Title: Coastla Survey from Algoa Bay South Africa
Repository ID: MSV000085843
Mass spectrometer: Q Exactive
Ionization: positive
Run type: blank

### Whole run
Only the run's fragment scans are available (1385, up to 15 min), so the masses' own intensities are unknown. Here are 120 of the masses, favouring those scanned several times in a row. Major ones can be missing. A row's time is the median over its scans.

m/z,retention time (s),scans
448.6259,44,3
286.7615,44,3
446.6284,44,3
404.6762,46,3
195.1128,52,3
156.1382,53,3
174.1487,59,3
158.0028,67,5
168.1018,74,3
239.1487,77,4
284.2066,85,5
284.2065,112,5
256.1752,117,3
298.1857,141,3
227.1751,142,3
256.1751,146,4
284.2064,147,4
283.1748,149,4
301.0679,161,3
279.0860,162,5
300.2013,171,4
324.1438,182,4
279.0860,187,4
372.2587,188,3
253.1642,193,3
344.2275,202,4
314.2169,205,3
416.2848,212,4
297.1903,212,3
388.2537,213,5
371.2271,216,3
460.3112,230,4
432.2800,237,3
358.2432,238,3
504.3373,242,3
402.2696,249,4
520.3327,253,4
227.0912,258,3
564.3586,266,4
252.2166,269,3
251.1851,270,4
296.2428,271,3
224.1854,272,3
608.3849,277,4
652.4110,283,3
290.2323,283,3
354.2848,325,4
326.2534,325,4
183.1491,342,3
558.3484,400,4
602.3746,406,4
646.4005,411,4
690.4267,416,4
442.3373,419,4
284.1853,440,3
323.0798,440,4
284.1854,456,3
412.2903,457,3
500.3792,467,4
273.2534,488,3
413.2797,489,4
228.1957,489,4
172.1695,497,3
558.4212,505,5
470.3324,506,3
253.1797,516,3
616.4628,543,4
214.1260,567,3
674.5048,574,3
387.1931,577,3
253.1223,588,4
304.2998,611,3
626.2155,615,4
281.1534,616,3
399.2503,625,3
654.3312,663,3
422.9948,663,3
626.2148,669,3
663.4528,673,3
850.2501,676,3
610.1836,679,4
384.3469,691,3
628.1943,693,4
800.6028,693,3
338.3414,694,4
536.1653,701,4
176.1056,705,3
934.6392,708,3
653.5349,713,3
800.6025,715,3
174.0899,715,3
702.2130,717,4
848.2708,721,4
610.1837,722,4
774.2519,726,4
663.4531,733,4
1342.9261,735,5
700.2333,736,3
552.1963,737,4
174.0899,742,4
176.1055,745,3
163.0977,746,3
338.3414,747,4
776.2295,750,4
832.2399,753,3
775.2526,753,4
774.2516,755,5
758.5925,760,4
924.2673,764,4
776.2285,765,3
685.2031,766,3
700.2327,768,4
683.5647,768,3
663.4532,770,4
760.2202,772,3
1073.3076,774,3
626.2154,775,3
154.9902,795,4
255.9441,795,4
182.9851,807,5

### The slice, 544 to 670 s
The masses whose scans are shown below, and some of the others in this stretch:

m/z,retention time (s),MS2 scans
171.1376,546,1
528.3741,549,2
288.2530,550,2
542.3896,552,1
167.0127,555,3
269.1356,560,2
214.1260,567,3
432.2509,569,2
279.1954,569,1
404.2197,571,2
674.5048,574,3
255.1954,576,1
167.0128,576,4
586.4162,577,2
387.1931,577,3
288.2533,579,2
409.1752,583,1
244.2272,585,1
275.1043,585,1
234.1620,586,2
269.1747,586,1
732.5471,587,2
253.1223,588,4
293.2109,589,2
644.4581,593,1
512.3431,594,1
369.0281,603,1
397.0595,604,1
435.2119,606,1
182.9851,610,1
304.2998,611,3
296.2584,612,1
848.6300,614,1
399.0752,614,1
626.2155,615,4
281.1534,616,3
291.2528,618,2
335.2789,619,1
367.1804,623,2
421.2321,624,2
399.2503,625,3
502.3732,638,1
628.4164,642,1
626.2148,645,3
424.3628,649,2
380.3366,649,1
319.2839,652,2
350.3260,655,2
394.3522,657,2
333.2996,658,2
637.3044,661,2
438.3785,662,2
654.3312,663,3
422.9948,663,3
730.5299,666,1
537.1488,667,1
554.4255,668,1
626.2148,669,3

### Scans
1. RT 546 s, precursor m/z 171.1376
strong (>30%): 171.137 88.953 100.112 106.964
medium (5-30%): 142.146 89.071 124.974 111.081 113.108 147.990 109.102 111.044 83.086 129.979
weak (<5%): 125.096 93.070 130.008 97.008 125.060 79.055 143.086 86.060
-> Best ion formula, uncertain: C10H19O2+. The call may need more than this one scan. Much of the strong signal is not assigned to this ion.

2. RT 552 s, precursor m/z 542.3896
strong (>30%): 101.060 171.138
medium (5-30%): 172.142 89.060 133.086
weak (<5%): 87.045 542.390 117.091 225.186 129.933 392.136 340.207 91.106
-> Best ion formula, uncertain: C26H56NO10+. The call may need more than this one scan. Estimated probability 0.58.
Fragment ions:
- 542.390 = precursor
- 171.138 = C10H19O2+
- 133.086 = C6H13O3+
- 101.060 = C5H9O2+
- 89.060 = C4H9O2+
- 87.045 = C4H7O2+

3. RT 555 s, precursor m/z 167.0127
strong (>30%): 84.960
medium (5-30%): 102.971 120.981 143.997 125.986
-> Reads as inorganic or metal-containing ion. Estimated probability 0.80.

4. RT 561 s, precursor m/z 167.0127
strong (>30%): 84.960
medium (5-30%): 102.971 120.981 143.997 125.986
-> Reads as inorganic or metal-containing ion. Estimated probability 0.80.

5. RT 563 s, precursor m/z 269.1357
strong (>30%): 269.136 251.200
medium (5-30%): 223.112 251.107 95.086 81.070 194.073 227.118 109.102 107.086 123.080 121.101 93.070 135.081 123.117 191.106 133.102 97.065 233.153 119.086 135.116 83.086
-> Best ion formula, uncertain: C12H22NaO5+. The call may need more than this one scan. Estimated probability 0.55.
Fragment ions:
- 269.136 = precursor
- 191.106 = C12H15O2+
- 135.116 = C10H15+
- 135.081 = C9H11O+
- 133.102 = C10H13+
- 123.117 = C9H15+
- 123.080 = C8H11O+
- 121.101 = C9H13+
- 119.086 = C9H11+
- 109.102 = C8H13+
- 107.086 = C8H11+
- 97.065 = C6H9O+
- 95.086 = C7H11+
- 93.070 = C7H9+
- 83.086 = C6H11+
- 81.070 = C6H9+

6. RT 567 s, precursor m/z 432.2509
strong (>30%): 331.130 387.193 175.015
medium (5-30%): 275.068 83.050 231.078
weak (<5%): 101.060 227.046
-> Formula candidates: C21H39NO6P+, score 0.52. Top candidate: [M+H]+ of C21H38NO6P. If C21H39NO6P+: assigned ions: 387.193 C19H32O6P+, 331.130 C15H24O6P+, 275.068 C11H16O6P+, 231.078 C10H16O4P+, 175.015 C6H8O4P+, 83.050 C5H7O+.

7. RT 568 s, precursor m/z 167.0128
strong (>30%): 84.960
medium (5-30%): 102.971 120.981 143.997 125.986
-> Reads as inorganic or metal-containing ion. Estimated probability 0.80.

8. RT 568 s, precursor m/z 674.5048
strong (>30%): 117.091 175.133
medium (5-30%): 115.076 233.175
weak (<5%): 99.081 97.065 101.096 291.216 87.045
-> Likely PPG (11), CC(O)COC(C)COC(C)COC(C)COC(C)COC(C)COC(C)COC(C)COC(C)COC(C)COC(C)CO (C33H68O12, [M+NH4]+). Estimated probability 0.71. Class: Organooxygen compounds.
Ranked candidates for C33H68O12 [M+NH4]+:
- PPG (11), CC(O)COC(C)COC(C)COC(C)COC(C)COC(C)COC(C)COC(C)COC(C)COC(C)COC(C)CO (0.71)
- something else (0.29)
Fragment ions:
- 233.175 = C12H25O4+
- 175.133 = C9H19O3+
- 117.091 = C6H13O2+
- 115.076 = C6H11O2+
- 99.081 = C6H11O+

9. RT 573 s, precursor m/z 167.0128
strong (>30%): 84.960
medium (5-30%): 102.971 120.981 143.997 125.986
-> Reads as inorganic or metal-containing ion. Estimated probability 0.80.

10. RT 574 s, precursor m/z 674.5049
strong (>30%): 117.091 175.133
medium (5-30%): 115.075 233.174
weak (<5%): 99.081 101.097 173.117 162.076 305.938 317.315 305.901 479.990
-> Likely PPG (11), CC(O)COC(C)COC(C)COC(C)COC(C)COC(C)COC(C)COC(C)COC(C)COC(C)COC(C)CO (C33H68O12, [M+NH4]+). Estimated probability 0.70. Class: Organooxygen compounds.
Ranked candidates for C33H68O12 [M+NH4]+:
- PPG (11), CC(O)COC(C)COC(C)COC(C)COC(C)COC(C)COC(C)COC(C)COC(C)COC(C)COC(C)CO (0.70)
- something else (0.30)
Fragment ions:
- 233.174 = C12H25O4+
- 175.133 = C9H19O3+
- 117.091 = C6H13O2+
- 115.075 = C6H11O2+
- 99.081 = C6H11O+

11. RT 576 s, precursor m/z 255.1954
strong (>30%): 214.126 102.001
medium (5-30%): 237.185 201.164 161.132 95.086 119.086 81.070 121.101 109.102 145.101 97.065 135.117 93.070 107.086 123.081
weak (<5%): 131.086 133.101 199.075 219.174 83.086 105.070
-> Ion formula C15H27O3+; adduct and structure open. Much of the strong signal is not assigned to this ion.

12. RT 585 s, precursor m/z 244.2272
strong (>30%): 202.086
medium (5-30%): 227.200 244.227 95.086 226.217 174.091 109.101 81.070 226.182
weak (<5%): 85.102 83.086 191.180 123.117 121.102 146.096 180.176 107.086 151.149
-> Ion formula C14H30NO2+; adduct and structure open. Much of the strong signal is not assigned to this ion.

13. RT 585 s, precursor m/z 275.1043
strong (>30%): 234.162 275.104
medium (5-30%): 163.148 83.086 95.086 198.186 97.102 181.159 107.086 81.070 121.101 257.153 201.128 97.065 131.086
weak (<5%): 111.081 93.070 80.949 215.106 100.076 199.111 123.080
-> Ion formula C17H16NaO2+; adduct and structure open. This ion alone may not settle the call.

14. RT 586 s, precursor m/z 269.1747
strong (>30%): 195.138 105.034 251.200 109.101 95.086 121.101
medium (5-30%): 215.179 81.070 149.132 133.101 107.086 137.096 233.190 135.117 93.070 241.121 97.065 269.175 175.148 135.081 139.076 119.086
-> C15H25O4+; most likely C15H24O4 as [M+H]+. No structure assigned. Estimated probability 0.84.
Fragment ions:
- 269.175 = precursor
- 195.138 = C12H19O2+ (C3H6O2 lost)
- 175.148 = C13H19+ (C2H6O4 lost)
- 149.132 = C11H17+
- 139.076 = C8H11O2+
- 137.096 = C9H13O+
- 135.117 = C10H15+
- 135.081 = C9H11O+
- 133.101 = C10H13+
- 121.101 = C9H13+
- 119.086 = C9H11+
- 109.101 = C8H13+
- 107.086 = C8H11+
- 105.034 = C7H5O+
- 97.065 = C6H9O+
- 95.086 = C7H11+
- 93.070 = C7H9+
- 81.070 = C6H9+

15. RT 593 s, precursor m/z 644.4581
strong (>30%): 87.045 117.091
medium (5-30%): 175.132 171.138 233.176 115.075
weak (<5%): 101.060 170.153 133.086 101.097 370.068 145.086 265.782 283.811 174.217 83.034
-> C31H66NO12+; most likely C31H62O12 as [M+NH4]+. No structure assigned. Estimated probability 0.88.
Fragment ions:
- 233.176 = C12H25O4+
- 175.132 = C9H19O3+
- 171.138 = C10H19O2+
- 117.091 = C6H13O2+
- 115.075 = C6H11O2+
- 101.060 = C5H9O2+
- 87.045 = C4H7O2+

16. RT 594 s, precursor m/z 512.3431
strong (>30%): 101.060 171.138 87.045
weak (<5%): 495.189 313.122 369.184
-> Formula candidates: C24H50NO10+, score 0.72. Top candidate: [M+NH4]+ of C24H46O10. If C24H50NO10+: assigned ions: 171.138 C10H19O2+, 101.060 C5H9O2+, 87.045 C4H7O2+.

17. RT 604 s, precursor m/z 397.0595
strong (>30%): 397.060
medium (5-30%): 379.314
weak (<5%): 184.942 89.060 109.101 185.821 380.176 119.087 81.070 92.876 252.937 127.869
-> Fragments with one fitting formula: 109.101 C8H13+, 89.060 C4H9O2+, 81.070 C6H9+.

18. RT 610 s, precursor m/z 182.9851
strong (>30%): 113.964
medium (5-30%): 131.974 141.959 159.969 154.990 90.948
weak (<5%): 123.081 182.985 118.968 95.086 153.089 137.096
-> Reads as inorganic or metal-containing ion. Estimated probability 0.80.

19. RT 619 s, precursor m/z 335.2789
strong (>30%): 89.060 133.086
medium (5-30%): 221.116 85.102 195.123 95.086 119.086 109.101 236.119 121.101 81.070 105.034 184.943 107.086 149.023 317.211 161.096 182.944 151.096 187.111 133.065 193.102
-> C18H39O5+; most likely C18H38O5 as [M+H]+. No structure assigned. Estimated probability 0.81. Class: Organooxygen compounds.
Ranked candidates for C18H38O5 [M+H]+:
- 2-[2-[2-(2-decoxyethoxy)ethoxy]ethoxy]ethanol, CCCCCCCCCCOCCOCCOCCOCCO (0.38)
- something else (0.62)
Fragment ions:
- 195.123 = C8H19O5+
- 151.096 = C6H15O4+
- 121.101 = C9H13+
- 119.086 = C9H11+
- 109.101 = C8H13+
- 107.086 = C8H11+
- 95.086 = C7H11+
- 85.102 = C6H13+
- 81.070 = C6H9+

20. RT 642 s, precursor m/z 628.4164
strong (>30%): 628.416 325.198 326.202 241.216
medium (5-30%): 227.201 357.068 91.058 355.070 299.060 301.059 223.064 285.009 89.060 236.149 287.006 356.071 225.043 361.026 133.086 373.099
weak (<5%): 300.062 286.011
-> Best ion formula, uncertain: C35H59NNaO7+. This ion alone may not settle the call. Estimated probability 0.66.
Fragment ions:
- 628.416 = precursor
- 325.198 = C16H30NaO5+
- 241.216 = C15H29O2+
- 236.149 = C10H22NO5+
- 227.201 = C14H27O2+
- 223.064 = C14H9NO2+•

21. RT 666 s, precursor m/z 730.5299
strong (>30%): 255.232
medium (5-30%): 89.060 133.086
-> Likely CCCCCCCCCCCCCC(=O)OCCOCCOCCOCCOCCOCCOCCOCCOCCOCCOCCO or a close isomer (C36H72O13, [M+NH4]+). Estimated probability 0.75. Class: Fatty Acyls.
Fragment ions:
- 255.232 = C16H31O2+
- 133.086 = C6H13O3+
- 89.060 = C4H9O2+

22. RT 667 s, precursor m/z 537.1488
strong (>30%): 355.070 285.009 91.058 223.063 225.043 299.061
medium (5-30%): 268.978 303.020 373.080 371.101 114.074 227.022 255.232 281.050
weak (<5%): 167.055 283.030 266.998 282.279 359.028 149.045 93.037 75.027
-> Reads as siloxane background ion. Estimated probability 0.95.

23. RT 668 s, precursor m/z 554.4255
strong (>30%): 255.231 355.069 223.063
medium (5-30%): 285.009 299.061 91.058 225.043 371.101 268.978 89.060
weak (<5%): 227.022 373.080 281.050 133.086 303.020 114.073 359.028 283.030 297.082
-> Reads as siloxane background ion. Estimated probability 0.95.

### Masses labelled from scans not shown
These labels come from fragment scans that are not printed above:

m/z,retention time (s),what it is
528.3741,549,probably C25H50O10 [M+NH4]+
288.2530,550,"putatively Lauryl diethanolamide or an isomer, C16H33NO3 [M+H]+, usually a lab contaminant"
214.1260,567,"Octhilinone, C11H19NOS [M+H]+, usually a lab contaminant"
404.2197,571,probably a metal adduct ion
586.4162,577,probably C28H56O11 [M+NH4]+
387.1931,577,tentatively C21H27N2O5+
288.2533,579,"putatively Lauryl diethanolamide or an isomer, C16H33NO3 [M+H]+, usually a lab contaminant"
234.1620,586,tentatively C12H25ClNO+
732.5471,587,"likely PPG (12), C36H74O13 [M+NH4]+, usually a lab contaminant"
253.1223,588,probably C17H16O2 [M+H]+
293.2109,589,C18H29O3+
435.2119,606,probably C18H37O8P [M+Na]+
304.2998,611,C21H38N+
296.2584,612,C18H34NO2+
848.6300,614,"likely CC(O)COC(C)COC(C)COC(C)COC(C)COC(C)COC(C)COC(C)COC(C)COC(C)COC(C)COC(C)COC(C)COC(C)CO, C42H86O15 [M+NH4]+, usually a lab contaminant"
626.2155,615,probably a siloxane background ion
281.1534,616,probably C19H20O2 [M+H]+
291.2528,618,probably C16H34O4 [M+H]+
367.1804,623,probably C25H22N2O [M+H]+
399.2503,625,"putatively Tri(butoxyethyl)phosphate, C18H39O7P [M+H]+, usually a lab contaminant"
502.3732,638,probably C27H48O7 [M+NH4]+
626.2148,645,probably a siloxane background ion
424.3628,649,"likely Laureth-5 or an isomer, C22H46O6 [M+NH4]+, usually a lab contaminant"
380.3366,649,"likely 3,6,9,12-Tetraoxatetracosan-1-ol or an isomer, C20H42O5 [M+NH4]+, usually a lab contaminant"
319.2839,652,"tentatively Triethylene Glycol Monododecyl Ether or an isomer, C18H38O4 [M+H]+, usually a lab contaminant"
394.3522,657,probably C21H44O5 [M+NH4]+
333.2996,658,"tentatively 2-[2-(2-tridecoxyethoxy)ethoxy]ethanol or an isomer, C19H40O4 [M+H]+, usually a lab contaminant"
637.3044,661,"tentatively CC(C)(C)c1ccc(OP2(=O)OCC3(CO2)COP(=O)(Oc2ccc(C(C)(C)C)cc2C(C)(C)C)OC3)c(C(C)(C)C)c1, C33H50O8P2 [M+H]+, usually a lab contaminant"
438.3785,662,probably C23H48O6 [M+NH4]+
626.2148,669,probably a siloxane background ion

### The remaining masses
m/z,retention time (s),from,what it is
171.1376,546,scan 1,tentatively C10H19O2+ (the spectrum may be mixed)
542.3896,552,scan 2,tentatively C26H56NO10+
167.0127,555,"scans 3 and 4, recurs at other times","probably an inorganic or metal-containing ion (perhaps background, or a peak's tail)"
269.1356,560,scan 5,tentatively C12H22NaO5+
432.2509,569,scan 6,not assigned
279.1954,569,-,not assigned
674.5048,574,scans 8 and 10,"likely PPG (11), C33H68O12 [M+NH4]+, usually a lab contaminant"
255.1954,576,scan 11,probably C15H27O3+ (the spectrum may be mixed)
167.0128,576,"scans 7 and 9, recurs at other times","probably an inorganic or metal-containing ion (perhaps background, or a peak's tail)"
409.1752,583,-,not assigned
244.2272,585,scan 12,probably C14H30NO2+ (the spectrum may be mixed)
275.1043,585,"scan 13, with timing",probably [M+Na]+ of the molecule that gives 253.1223 (C17H16O2)
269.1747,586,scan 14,probably C15H24O4 [M+H]+
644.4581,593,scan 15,probably C31H62O12 [M+NH4]+
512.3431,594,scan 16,not assigned
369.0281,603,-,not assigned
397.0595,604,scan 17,not assigned
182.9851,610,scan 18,probably an inorganic or metal-containing ion
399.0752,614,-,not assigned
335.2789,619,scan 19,probably C18H38O5 [M+H]+
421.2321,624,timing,"probably [M+Na]+ of the molecule that gives 399.2503 (putatively Tri(butoxyethyl)phosphate), usually a lab contaminant"
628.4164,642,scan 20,tentatively C35H59NNaO7+
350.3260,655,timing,"probably [M+NH4]+ of the molecule that gives 333.2996 (tentatively 2-[2-(2-tridecoxyethoxy)ethoxy]ethanol or an isomer), usually a lab contaminant"
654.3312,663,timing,"probably [M+NH4]+ of the molecule that gives 637.3044 (C33H50O8P2), usually a lab contaminant"
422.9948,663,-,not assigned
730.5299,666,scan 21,"likely CCCCCCCCCCCCCC(=O)OCCOCCOCCOCCOCCOCCOCCOCCOCCOCCOCCO or an isomer, C36H72O13 [M+NH4]+, usually a lab contaminant"
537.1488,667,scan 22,probably a siloxane background ion
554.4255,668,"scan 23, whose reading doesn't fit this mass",not assigned

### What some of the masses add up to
- At 588 s, 2 masses probably come from one molecule, C17H16O2: 253.1223 [M+H]+ and 275.1043 [M+Na]+.
- At 625 s, 2 masses probably come from one molecule, putatively Tri(butoxyethyl)phosphate (C18H39O7P), usually a lab contaminant: 399.2503 [M+H]+ and 421.2321 [M+Na]+.
- At 658 s, 2 masses probably come from one molecule, tentatively 2-[2-(2-tridecoxyethoxy)ethoxy]ethanol or an isomer (C19H40O4), usually a lab contaminant: 333.2996 [M+H]+ and 350.3260 [M+NH4]+.
- At 661 s, 2 masses probably come from one molecule, tentatively CC(C)(C)c1ccc(OP2(=O)OCC3(CO2)COP(=O)(Oc2ccc(C(C)(C)C)cc2C(C)(C)C)OC3)c(C(C)(C)C)c1 (C33H50O8P2), usually a lab contaminant: 637.3044 [M+H]+ and 654.3312 [M+NH4]+.